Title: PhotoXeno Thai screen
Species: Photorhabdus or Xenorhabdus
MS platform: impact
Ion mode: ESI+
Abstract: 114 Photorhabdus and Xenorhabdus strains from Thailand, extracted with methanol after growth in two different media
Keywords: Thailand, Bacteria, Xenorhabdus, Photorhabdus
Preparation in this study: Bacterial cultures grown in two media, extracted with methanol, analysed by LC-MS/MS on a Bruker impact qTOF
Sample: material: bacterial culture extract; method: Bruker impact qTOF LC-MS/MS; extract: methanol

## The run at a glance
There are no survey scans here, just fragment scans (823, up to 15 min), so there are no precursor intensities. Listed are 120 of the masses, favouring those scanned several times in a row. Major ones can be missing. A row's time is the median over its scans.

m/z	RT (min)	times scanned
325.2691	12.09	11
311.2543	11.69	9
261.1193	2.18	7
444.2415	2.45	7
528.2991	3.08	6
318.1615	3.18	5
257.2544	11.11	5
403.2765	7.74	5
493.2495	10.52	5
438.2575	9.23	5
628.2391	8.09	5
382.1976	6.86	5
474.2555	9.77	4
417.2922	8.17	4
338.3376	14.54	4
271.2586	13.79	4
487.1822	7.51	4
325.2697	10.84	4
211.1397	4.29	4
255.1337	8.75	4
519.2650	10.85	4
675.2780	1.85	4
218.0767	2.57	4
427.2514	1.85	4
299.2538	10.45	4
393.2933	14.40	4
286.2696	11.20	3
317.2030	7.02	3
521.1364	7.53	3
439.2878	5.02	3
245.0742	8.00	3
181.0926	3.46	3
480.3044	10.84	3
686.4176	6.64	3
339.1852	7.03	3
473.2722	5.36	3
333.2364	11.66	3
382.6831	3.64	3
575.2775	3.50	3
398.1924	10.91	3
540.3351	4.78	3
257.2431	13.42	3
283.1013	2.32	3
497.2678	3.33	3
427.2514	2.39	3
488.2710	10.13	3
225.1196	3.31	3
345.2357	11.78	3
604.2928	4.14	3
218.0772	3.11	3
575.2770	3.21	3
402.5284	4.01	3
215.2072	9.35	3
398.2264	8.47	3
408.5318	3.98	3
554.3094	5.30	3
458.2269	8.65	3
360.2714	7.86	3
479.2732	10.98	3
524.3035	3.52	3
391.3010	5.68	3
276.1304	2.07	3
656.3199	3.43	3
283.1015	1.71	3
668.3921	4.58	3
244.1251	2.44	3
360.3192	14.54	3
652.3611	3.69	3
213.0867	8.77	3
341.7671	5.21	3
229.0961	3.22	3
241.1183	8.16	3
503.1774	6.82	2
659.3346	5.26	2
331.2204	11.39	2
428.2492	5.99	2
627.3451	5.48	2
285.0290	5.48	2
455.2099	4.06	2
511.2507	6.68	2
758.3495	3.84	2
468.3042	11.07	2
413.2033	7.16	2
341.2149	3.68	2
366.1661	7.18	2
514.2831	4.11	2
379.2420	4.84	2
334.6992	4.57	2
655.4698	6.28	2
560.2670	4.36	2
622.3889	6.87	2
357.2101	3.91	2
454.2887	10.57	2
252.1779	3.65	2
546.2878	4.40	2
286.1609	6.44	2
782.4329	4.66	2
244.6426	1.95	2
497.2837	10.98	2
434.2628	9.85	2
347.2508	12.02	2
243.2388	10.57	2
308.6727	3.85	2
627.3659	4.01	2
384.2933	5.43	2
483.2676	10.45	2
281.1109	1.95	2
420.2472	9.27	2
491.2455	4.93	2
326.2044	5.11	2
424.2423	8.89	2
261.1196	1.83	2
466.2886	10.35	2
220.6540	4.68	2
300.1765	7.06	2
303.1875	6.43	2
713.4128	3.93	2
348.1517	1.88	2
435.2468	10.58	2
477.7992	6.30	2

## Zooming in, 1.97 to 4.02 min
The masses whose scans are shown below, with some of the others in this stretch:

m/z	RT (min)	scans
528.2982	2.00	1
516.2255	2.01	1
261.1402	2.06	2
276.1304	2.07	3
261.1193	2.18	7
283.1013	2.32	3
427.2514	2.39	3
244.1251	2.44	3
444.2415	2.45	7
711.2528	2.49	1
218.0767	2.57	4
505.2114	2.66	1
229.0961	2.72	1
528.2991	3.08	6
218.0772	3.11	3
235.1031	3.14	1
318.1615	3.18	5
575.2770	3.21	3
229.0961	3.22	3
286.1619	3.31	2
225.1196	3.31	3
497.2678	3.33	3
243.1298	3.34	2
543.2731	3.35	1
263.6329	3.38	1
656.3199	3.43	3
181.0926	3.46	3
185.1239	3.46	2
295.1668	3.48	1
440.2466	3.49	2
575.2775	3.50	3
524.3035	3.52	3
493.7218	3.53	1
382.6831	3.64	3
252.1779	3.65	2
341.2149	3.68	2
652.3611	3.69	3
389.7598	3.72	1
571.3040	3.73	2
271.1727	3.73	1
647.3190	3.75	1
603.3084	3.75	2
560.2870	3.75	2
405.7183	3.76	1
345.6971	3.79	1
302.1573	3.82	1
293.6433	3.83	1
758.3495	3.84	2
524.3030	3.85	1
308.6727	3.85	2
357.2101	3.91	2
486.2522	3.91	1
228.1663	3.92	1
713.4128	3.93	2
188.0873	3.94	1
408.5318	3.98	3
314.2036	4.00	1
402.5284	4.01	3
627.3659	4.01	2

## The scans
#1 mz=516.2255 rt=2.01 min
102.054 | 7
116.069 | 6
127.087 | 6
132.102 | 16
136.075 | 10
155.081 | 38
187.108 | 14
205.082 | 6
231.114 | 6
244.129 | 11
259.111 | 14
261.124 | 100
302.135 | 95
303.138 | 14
Small ions: 116.069 C5H10NO2+, 102.054 C4H8NO2+.

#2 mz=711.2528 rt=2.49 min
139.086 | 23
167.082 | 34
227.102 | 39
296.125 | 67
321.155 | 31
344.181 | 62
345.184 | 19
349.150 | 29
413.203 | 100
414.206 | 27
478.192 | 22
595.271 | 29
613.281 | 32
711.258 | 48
Losses from the precursor: H3PO4 to 613.281.

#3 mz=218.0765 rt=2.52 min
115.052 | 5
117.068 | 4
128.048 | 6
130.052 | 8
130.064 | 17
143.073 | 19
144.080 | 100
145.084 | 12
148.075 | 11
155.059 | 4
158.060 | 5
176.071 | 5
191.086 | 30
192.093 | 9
Formula candidates: C10H11F3NO+, score 0.09.

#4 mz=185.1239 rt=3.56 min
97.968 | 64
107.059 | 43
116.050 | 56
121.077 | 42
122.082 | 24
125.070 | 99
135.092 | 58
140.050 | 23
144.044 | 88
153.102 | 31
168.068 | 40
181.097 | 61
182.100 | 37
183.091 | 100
Not annotated.

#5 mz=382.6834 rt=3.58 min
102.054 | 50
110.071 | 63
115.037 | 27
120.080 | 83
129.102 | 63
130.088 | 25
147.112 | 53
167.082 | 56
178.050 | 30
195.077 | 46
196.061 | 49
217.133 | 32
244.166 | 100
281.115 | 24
Small ions: 102.054 C4H8NO2+.

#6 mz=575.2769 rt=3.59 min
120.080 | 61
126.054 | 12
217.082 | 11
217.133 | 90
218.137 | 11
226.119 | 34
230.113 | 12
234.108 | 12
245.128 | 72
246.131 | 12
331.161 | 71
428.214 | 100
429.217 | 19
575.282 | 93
Likely NC(=O)CCC(NC(=O)C1CCCN1C(=O)C1CCCN1C(=O)C(N)Cc1ccccc1)C(=O)NC(CO)C(=O)O or a close isomer (C27H38N6O8, [M+H]+). Confidence 0.76. Class: Polypeptides.
Peak assignments: m/z 575.282 C27H39N6O8+ (precursor) | m/z 230.113 C9H16N3O4+ | m/z 217.133 C13H17N2O+ | m/z 126.054 C6H8NO2+

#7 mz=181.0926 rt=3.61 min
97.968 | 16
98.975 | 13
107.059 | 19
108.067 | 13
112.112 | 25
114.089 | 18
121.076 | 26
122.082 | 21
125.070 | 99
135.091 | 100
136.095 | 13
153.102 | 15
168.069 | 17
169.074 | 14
Small ions: 112.112 C7H14N+.

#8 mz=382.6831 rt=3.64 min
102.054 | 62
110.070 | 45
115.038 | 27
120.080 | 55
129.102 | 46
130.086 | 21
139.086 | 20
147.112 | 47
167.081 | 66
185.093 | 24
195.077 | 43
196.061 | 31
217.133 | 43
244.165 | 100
Small ions: 102.054 C4H8NO2+.

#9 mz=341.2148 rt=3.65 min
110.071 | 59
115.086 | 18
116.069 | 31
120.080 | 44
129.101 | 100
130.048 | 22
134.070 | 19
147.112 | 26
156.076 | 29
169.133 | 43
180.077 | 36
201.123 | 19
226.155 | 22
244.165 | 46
Ion C16H29N4O4+, likely [M+H]+ of C16H28N4O4; structure open. This scan alone may not settle the call. Confidence 0.86.
Structure candidates for C16H28N4O4 [M+H]+, most likely first: Pro-Lys-Pro, NCCCCC(NC(=O)C1CCCN1)C(=O)N1CCCC1C(=O)O, p=36% | prolylprolyllysine, NCCCCC(NC(=O)C1CCCN1C(=O)C1CCCN1)C(=O)O, p=4% | not listed, p=60%
Peak assignments: m/z 244.165 C11H22N3O3+ (C5H7NO lost) | m/z 226.155 C11H20N3O2+ | m/z 201.123 C9H17N2O3+ | m/z 180.077 C8H10N3O2+ | m/z 169.133 C9H17N2O+ | m/z 156.076 C6H10N3O2+ | m/z 147.112 C6H15N2O2+ | m/z 134.070 C7H8N3+ | m/z 130.048 C5H8NO3+ | m/z 129.101 C6H13N2O+ | m/z 116.069 C5H10NO2+ | m/z 115.086 C5H11N2O+ | m/z 110.071 C5H8N3+

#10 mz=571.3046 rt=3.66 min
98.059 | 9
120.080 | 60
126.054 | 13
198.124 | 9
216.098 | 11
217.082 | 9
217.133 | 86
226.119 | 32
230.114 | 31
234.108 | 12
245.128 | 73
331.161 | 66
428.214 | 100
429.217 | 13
Tentatively CCC(C)C(NC(=O)C(N)CCC(=O)O)C(=O)NC(C(=O)N1CCCC1C(=O)NC(CC(N)=O)C(=O)O)C(C)C or a related isomer (C25H42N6O9, [M+H]+). This scan alone may not settle the call. Confidence 0.50.
Structure candidates for C25H42N6O9 [M+H]+, most likely first: CCC(C)C(NC(=O)C(N)CCC(=O)O)C(=O)NC(C(=O)N1CCCC1C(=O)NC(CC(N)=O)C(=O)O)C(C)C, p=11% | not listed, p=89%
Peak assignments: m/z 234.108 C8H16N3O5+ | m/z 217.133 C13H17N2O+ | m/z 126.054 C6H8NO2+ | m/z 98.059 C5H8NO+

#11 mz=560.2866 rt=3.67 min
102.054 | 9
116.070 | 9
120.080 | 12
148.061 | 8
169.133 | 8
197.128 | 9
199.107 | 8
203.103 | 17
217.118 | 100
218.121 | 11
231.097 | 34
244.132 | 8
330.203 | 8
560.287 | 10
Ion C24H42N5O10+, likely [M+H]+ of C24H41N5O10; structure open. This scan alone may not settle the call. Confidence 0.92.
Structure candidates for C24H41N5O10 [M+H]+, most likely first: CCC(C)C(NC(=O)C(CCC(=O)O)NC(=O)C(N)C(C)O)C(=O)N1CCCC1C(=O)NC(C(=O)O)C(C)O (in silico), p=11% | CC(C)CC(NC(=O)C(CCC(=O)O)NC(=O)C(N)C(C)O)C(=O)N1CCCC1C(=O)NC(C(=O)O)C(C)O (in silico), p=7% | not listed, p=82%
Peak assignments: m/z 560.287 C24H42N5O10+ (precursor) | m/z 244.132 C15H18NO2+ | m/z 231.097 C9H15N2O5+ | m/z 217.118 C9H17N2O4+ | m/z 203.103 C8H15N2O4+ | m/z 199.107 C9H15N2O3+ | m/z 197.128 C10H17N2O2+ | m/z 169.133 C9H17N2O+ | m/z 116.070 C5H10NO2+ | m/z 102.054 C4H8NO2+

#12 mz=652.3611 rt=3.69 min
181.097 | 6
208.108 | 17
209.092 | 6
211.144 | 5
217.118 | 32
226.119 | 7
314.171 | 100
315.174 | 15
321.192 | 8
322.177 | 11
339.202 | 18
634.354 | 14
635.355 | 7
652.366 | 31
Ion C30H50N7O9+, likely [M+H]+ of C30H49N7O9; structure open. Confidence 0.96. Class: Polypeptides.
Structure candidates for C30H49N7O9 [M+H]+, most likely first: CC(C)CC(NC(=O)C1CCCN1C(=O)C(N)CCC(N)=O)C(=O)N1CCCC1C(=O)N1CCCC1C(=O)NC(C(=O)O)C(C)O (in silico), p=16% | not listed, p=84%
Peak assignments: m/z 652.366 C30H50N7O9+ (precursor) | m/z 634.354 C30H48N7O8+ (H2O lost) | m/z 208.108 C10H14N3O2+ | m/z 181.097 C9H13N2O2+

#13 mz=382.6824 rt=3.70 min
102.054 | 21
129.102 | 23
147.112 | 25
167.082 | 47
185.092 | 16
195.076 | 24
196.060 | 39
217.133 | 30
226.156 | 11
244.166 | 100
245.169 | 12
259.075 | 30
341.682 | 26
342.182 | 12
Small ions: 102.054 C4H8NO2+.

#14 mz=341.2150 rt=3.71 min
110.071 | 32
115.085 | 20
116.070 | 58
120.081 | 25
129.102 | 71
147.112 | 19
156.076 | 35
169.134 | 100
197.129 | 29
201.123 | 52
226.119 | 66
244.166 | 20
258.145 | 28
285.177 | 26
Ion C16H29N4O4+, likely [M+H]+ of C16H28N4O4; structure open. This scan alone may not settle the call. Confidence 0.82.
Structure candidates for C16H28N4O4 [M+H]+, most likely first: Pro-Lys-Pro, NCCCCC(NC(=O)C1CCCN1)C(=O)N1CCCC1C(=O)O, p=36% | prolylprolyllysine, NCCCCC(NC(=O)C1CCCN1C(=O)C1CCCN1)C(=O)O, p=4% | not listed, p=60%
Peak assignments: m/z 285.177 C14H25N2O4+ (C2H4N2 lost) | m/z 244.166 C11H22N3O3+ (C5H7NO lost) | m/z 201.123 C9H17N2O3+ | m/z 197.129 C10H17N2O2+ | m/z 169.134 C9H17N2O+ | m/z 156.076 C6H10N3O2+ | m/z 147.112 C6H15N2O2+ | m/z 129.102 C6H13N2O+ | m/z 116.070 C5H10NO2+ | m/z 115.085 C5H11N2O+ | m/z 110.071 C5H8N3+

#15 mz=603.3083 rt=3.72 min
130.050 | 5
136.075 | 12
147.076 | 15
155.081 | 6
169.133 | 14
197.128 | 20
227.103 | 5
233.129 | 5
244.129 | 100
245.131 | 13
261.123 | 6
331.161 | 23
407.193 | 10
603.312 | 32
Ion C29H43N6O8+, likely [M+H]+ of C29H42N6O8; structure open. Confidence 0.88.
Structure candidates for C29H42N6O8 [M+H]+, most likely first: CC(C)C(N)C(=O)N1CCCC1C(=O)NC(Cc1ccc(O)cc1)C(=O)N1CCCC1C(=O)NC(CCC(N)=O)C(=O)O, p=43% | not listed, p=57%
Peak assignments: m/z 603.312 C29H43N6O8+ (precursor) | m/z 197.128 C10H17N2O2+ | m/z 169.133 C9H17N2O+ | m/z 155.081 C7H11N2O2+ | m/z 147.076 C5H11N2O3+ | m/z 136.075 C8H10NO+ | m/z 130.050 C5H8NO3+

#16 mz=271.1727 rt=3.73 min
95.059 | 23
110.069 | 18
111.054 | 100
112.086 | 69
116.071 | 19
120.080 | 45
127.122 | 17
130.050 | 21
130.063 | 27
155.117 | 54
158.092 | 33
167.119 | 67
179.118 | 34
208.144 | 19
Formula candidates: C12H23N4O3+, score 0.80. Top candidate: [M+H]+ of C12H22N4O3. Assuming C12H23N4O3+: fragment formulas: 208.144 C11H18N3O+, 179.118 C10H15N2O+, 167.119 C9H15N2O+, 158.092 C6H12N3O2+, 155.117 C8H15N2O+, 130.063 C9H8N+, 130.050 C5H8NO3+, 127.122 C7H15N2+, 116.071 C5H10NO2+, 112.086 C5H10N3+, 111.054 C5H7N2O+, 110.069 C5H8N3+, 95.059 C5H7N2+.

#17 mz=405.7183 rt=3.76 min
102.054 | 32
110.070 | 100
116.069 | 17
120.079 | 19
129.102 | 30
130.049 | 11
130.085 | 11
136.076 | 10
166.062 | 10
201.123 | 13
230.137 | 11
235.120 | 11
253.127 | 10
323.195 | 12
Small ions: 116.069 C5H10NO2+, 102.054 C4H8NO2+.

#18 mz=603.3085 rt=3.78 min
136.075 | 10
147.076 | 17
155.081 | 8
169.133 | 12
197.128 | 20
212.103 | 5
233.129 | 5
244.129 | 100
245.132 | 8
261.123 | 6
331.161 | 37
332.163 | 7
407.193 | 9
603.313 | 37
Likely CC(C)C(N)C(=O)N1CCCC1C(=O)NC(Cc1ccc(O)cc1)C(=O)N1CCCC1C(=O)NC(CCC(N)=O)C(=O)O or a close isomer (C29H42N6O8, [M+H]+). Confidence 0.75.
Peak assignments: m/z 603.313 C29H43N6O8+ (precursor) | m/z 212.103 C9H14N3O3+ | m/z 197.128 C10H17N2O2+ | m/z 169.133 C9H17N2O+ | m/z 155.081 C7H11N2O2+ | m/z 147.076 C5H11N2O3+ | m/z 136.075 C8H10NO+

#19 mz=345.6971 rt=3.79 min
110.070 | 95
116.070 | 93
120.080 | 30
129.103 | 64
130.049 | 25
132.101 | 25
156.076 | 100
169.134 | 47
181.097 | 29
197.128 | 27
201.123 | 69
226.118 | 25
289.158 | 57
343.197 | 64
Small ions: 116.070 C5H10NO2+.

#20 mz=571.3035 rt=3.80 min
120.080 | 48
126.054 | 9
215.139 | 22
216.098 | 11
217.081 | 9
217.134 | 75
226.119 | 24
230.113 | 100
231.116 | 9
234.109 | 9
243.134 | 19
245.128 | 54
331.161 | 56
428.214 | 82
Tentatively CCC(C)C(NC(=O)C(N)CCC(=O)O)C(=O)NC(C(=O)N1CCCC1C(=O)NC(CC(N)=O)C(=O)O)C(C)C or a related isomer (C25H42N6O9, [M+H]+). This scan alone may not settle the call. Confidence 0.50.
Structure candidates for C25H42N6O9 [M+H]+, most likely first: CCC(C)C(NC(=O)C(N)CCC(=O)O)C(=O)NC(C(=O)N1CCCC1C(=O)NC(CC(N)=O)C(=O)O)C(C)C, p=11% | not listed, p=89%
Peak assignments: m/z 230.113 C9H16N3O4+ | m/z 217.134 C13H17N2O+ | m/z 215.139 C10H19N2O3+ | m/z 126.054 C6H8NO2+

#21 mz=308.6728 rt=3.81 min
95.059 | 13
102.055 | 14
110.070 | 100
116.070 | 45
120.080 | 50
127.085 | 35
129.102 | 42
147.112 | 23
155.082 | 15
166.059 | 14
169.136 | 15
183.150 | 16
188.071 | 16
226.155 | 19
Small ions: 102.055 C4H8NO2+.

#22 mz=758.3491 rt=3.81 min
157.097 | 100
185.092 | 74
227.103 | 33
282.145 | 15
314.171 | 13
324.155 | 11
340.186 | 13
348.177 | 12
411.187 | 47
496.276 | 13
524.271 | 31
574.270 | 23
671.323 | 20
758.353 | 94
Ion formula probably C32H52N7O14+. Confidence 0.68.
Peak assignments: m/z 758.353 C32H52N7O14+ (precursor) | m/z 671.323 C29H47N6O12+ (C3H5NO2 lost) | m/z 185.092 C8H13N2O3+ | m/z 157.097 C7H13N2O2+

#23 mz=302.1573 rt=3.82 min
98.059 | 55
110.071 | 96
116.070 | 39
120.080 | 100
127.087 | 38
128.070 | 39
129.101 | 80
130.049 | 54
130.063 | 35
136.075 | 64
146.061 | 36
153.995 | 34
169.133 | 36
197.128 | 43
Small ions: 116.070 C5H10NO2+.

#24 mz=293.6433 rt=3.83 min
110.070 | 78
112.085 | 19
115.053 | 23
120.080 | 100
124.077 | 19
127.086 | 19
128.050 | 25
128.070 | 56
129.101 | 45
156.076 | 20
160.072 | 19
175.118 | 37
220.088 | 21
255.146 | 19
No confident match or formula.

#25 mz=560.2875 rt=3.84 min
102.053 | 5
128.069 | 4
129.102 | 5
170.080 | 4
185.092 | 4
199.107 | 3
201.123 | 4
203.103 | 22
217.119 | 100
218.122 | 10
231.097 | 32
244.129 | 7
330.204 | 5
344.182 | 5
Ion C24H42N5O10+, likely [M+H]+ of C24H41N5O10; structure open. Confidence 0.90. Class: Polypeptides.
Structure candidates for C24H41N5O10 [M+H]+, most likely first: CCC(C)C(NC(=O)C(CCC(=O)O)NC(=O)C(N)C(C)O)C(=O)N1CCCC1C(=O)NC(C(=O)O)C(C)O (in silico), p=10% | CC(C)CC(NC(=O)C(CCC(=O)O)NC(=O)C(N)C(C)O)C(=O)N1CCCC1C(=O)NC(C(=O)O)C(C)O (in silico), p=5% | not listed, p=85%
Peak assignments: m/z 344.182 C15H26N3O6+ | m/z 330.204 C20H28NO3+ | m/z 231.097 C9H15N2O5+ | m/z 203.103 C8H15N2O4+ | m/z 170.080 C8H12NO3+ | m/z 129.102 C6H13N2O+ | m/z 128.069 C6H10NO2+ | m/z 102.053 C4H8NO2+

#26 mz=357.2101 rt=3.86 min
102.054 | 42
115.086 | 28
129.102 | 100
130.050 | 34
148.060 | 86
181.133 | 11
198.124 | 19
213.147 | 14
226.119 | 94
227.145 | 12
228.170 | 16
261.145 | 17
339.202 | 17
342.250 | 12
Ion C16H29N4O5+, likely [M+H]+ of C16H28N4O5; structure open. Confidence 0.90.
Structure candidates for C16H28N4O5 [M+H]+, most likely first: Pro-Gln-Ile, CCC(C)C(NC(=O)C(CCC(N)=O)NC(=O)C1CCCN1)C(=O)O, p=17% | not listed, p=83%
Peak assignments: m/z 339.202 C16H27N4O4+ (H2O lost) | m/z 228.170 C11H22N3O2+ | m/z 213.147 C12H21O3+ | m/z 198.124 C9H16N3O2+ | m/z 181.133 C10H17N2O+ | m/z 148.060 C5H10NO4+ | m/z 130.050 C5H8NO3+ | m/z 129.102 C6H13N2O+ | m/z 115.086 C5H11N2O+ | m/z 102.054 C4H8NO2+

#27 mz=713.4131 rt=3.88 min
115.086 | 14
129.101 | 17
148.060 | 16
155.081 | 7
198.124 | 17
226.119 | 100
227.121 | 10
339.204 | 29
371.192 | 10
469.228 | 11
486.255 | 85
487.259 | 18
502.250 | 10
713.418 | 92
Comes out with scan 26, and the two masses fit one molecule, C16H28N4O5, as [M+H]+ there and [2M+H]+ here. So this ion is probably C32H57N8O10+.
Structure candidates for C32H56N8O10 [M+H]+, most likely first: CC(C)CC(NC(=O)C(CCC(N)=O)NC(=O)C1CCCN1C(=O)C(NC(=O)C(N)CCCCN)C(C)C)C(=O)NC(CCC(=O)O)C(=O)O (in silico), p=8% | CCC(C)C(NC(=O)C(CCC(N)=O)NC(=O)C1CCCN1C(=O)C(NC(=O)C(N)CCCCN)C(C)C)C(=O)NC(CCC(=O)O)C(=O)O (in silico), p=3% | not listed, p=89%
Peak assignments: m/z 713.418 C32H57N8O10+ (precursor) | m/z 502.250 C21H36N5O9+ | m/z 486.255 C21H36N5O8+ | m/z 226.119 C10H16N3O3+ | m/z 155.081 C7H11N2O2+ | m/z 129.101 C6H13N2O+ | m/z 115.086 C5H11N2O+

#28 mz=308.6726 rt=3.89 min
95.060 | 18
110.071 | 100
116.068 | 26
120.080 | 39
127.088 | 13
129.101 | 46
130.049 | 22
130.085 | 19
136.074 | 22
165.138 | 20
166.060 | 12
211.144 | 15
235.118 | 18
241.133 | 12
No annotation.

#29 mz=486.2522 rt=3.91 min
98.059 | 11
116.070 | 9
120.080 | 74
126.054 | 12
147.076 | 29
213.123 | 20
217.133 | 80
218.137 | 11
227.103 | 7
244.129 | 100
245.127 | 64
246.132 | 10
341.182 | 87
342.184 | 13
Small ions: 116.070 C5H10NO2+.

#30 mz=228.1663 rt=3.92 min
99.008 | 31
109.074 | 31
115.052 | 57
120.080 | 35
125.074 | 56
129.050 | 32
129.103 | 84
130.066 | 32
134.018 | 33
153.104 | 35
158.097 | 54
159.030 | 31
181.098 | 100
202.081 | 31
No confident match or formula.

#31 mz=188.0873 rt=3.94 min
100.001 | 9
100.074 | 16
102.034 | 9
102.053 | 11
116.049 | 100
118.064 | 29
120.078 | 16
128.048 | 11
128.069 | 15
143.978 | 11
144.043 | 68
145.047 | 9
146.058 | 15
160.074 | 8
Unknown.

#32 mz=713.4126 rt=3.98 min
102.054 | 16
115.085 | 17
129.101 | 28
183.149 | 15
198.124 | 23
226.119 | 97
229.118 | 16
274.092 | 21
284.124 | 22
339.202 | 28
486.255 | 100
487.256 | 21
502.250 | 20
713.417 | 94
Appears at about the same time as scan 26, and the two masses fit one molecule, C16H28N4O5, as [M+H]+ there and [2M+H]+ here. The ion is then C32H57N8O10+.
Peak assignments: m/z 713.417 C32H57N8O10+ (precursor) | m/z 502.250 C21H36N5O9+ | m/z 486.255 C21H36N5O8+ | m/z 198.124 C9H16N3O2+ | m/z 183.149 C10H19N2O+ | m/z 129.101 C6H13N2O+ | m/z 115.085 C5H11N2O+ | m/z 102.054 C4H8NO2+

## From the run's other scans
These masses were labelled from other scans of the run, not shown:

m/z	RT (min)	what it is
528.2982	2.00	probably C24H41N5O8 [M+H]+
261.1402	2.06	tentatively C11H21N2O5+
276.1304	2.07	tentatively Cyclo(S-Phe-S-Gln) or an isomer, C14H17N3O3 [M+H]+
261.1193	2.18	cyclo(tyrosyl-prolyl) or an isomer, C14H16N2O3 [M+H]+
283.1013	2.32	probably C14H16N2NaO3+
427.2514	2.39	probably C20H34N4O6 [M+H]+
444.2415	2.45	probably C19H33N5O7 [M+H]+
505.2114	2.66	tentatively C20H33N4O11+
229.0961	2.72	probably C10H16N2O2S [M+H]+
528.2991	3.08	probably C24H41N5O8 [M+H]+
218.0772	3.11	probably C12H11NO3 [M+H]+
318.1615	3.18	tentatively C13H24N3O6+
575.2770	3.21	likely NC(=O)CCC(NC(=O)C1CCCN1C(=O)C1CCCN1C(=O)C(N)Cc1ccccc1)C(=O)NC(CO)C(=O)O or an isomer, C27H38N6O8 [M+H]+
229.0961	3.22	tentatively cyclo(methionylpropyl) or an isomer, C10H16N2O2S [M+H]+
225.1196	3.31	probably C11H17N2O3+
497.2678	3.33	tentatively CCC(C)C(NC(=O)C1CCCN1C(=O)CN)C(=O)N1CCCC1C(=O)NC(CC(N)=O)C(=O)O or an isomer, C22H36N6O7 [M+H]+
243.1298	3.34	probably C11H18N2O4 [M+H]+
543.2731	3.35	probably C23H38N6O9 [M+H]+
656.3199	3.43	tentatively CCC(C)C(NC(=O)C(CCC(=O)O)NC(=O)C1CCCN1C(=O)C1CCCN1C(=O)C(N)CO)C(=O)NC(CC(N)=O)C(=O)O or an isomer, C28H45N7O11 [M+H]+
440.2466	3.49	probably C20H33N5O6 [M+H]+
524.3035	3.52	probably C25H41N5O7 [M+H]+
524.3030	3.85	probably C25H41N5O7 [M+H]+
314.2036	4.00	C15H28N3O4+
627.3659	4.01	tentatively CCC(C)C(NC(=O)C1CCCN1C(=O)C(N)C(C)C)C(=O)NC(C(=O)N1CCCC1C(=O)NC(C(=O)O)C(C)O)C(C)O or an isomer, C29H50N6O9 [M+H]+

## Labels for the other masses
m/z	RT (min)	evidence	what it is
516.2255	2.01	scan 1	unassigned
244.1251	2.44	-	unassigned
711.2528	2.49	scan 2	unassigned
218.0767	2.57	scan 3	unassigned
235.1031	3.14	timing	probably [M+NH4]+ of the molecule that gives 218.0772 (C12H11NO3)
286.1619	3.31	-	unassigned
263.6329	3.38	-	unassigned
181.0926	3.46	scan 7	unassigned
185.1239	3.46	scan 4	unassigned
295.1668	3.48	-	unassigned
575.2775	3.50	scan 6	likely NC(=O)CCC(NC(=O)C1CCCN1C(=O)C1CCCN1C(=O)C(N)Cc1ccccc1)C(=O)NC(CO)C(=O)O or an isomer, C27H38N6O8 [M+H]+
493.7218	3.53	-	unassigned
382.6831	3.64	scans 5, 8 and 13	unassigned
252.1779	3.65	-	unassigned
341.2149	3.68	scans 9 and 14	probably C16H28N4O4 [M+H]+
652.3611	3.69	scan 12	probably C30H49N7O9 [M+H]+
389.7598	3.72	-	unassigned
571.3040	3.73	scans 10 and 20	tentatively CCC(C)C(NC(=O)C(N)CCC(=O)O)C(=O)NC(C(=O)N1CCCC1C(=O)NC(CC(N)=O)C(=O)O)C(C)C or an isomer, C25H42N6O9 [M+H]+
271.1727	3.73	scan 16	unassigned
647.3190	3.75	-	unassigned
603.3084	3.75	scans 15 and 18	likely CC(C)C(N)C(=O)N1CCCC1C(=O)NC(Cc1ccc(O)cc1)C(=O)N1CCCC1C(=O)NC(CCC(N)=O)C(=O)O or an isomer, C29H42N6O8 [M+H]+
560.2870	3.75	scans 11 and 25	probably C24H41N5O10 [M+H]+
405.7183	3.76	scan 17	unassigned
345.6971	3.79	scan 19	unassigned
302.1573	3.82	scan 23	unassigned
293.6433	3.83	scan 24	unassigned
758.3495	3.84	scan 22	tentatively C32H52N7O14+
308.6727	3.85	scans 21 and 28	unassigned
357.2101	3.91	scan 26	probably C16H28N4O5 [M+H]+
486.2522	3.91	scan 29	unassigned
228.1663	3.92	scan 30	unassigned
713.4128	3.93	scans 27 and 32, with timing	probably [2M+H]+ of the molecule that gives 357.2101 (C16H28N4O5)
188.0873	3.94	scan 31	unassigned
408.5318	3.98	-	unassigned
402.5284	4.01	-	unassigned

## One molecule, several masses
- At 3.11 min, 2 masses probably come from one molecule, C12H11NO3: 218.0772 [M+H]+ and 235.1031 [M+NH4]+.
- At 3.91 min, 2 masses probably come from one molecule, C16H28N4O5: 357.2101 [M+H]+ and 713.4128 [2M+H]+.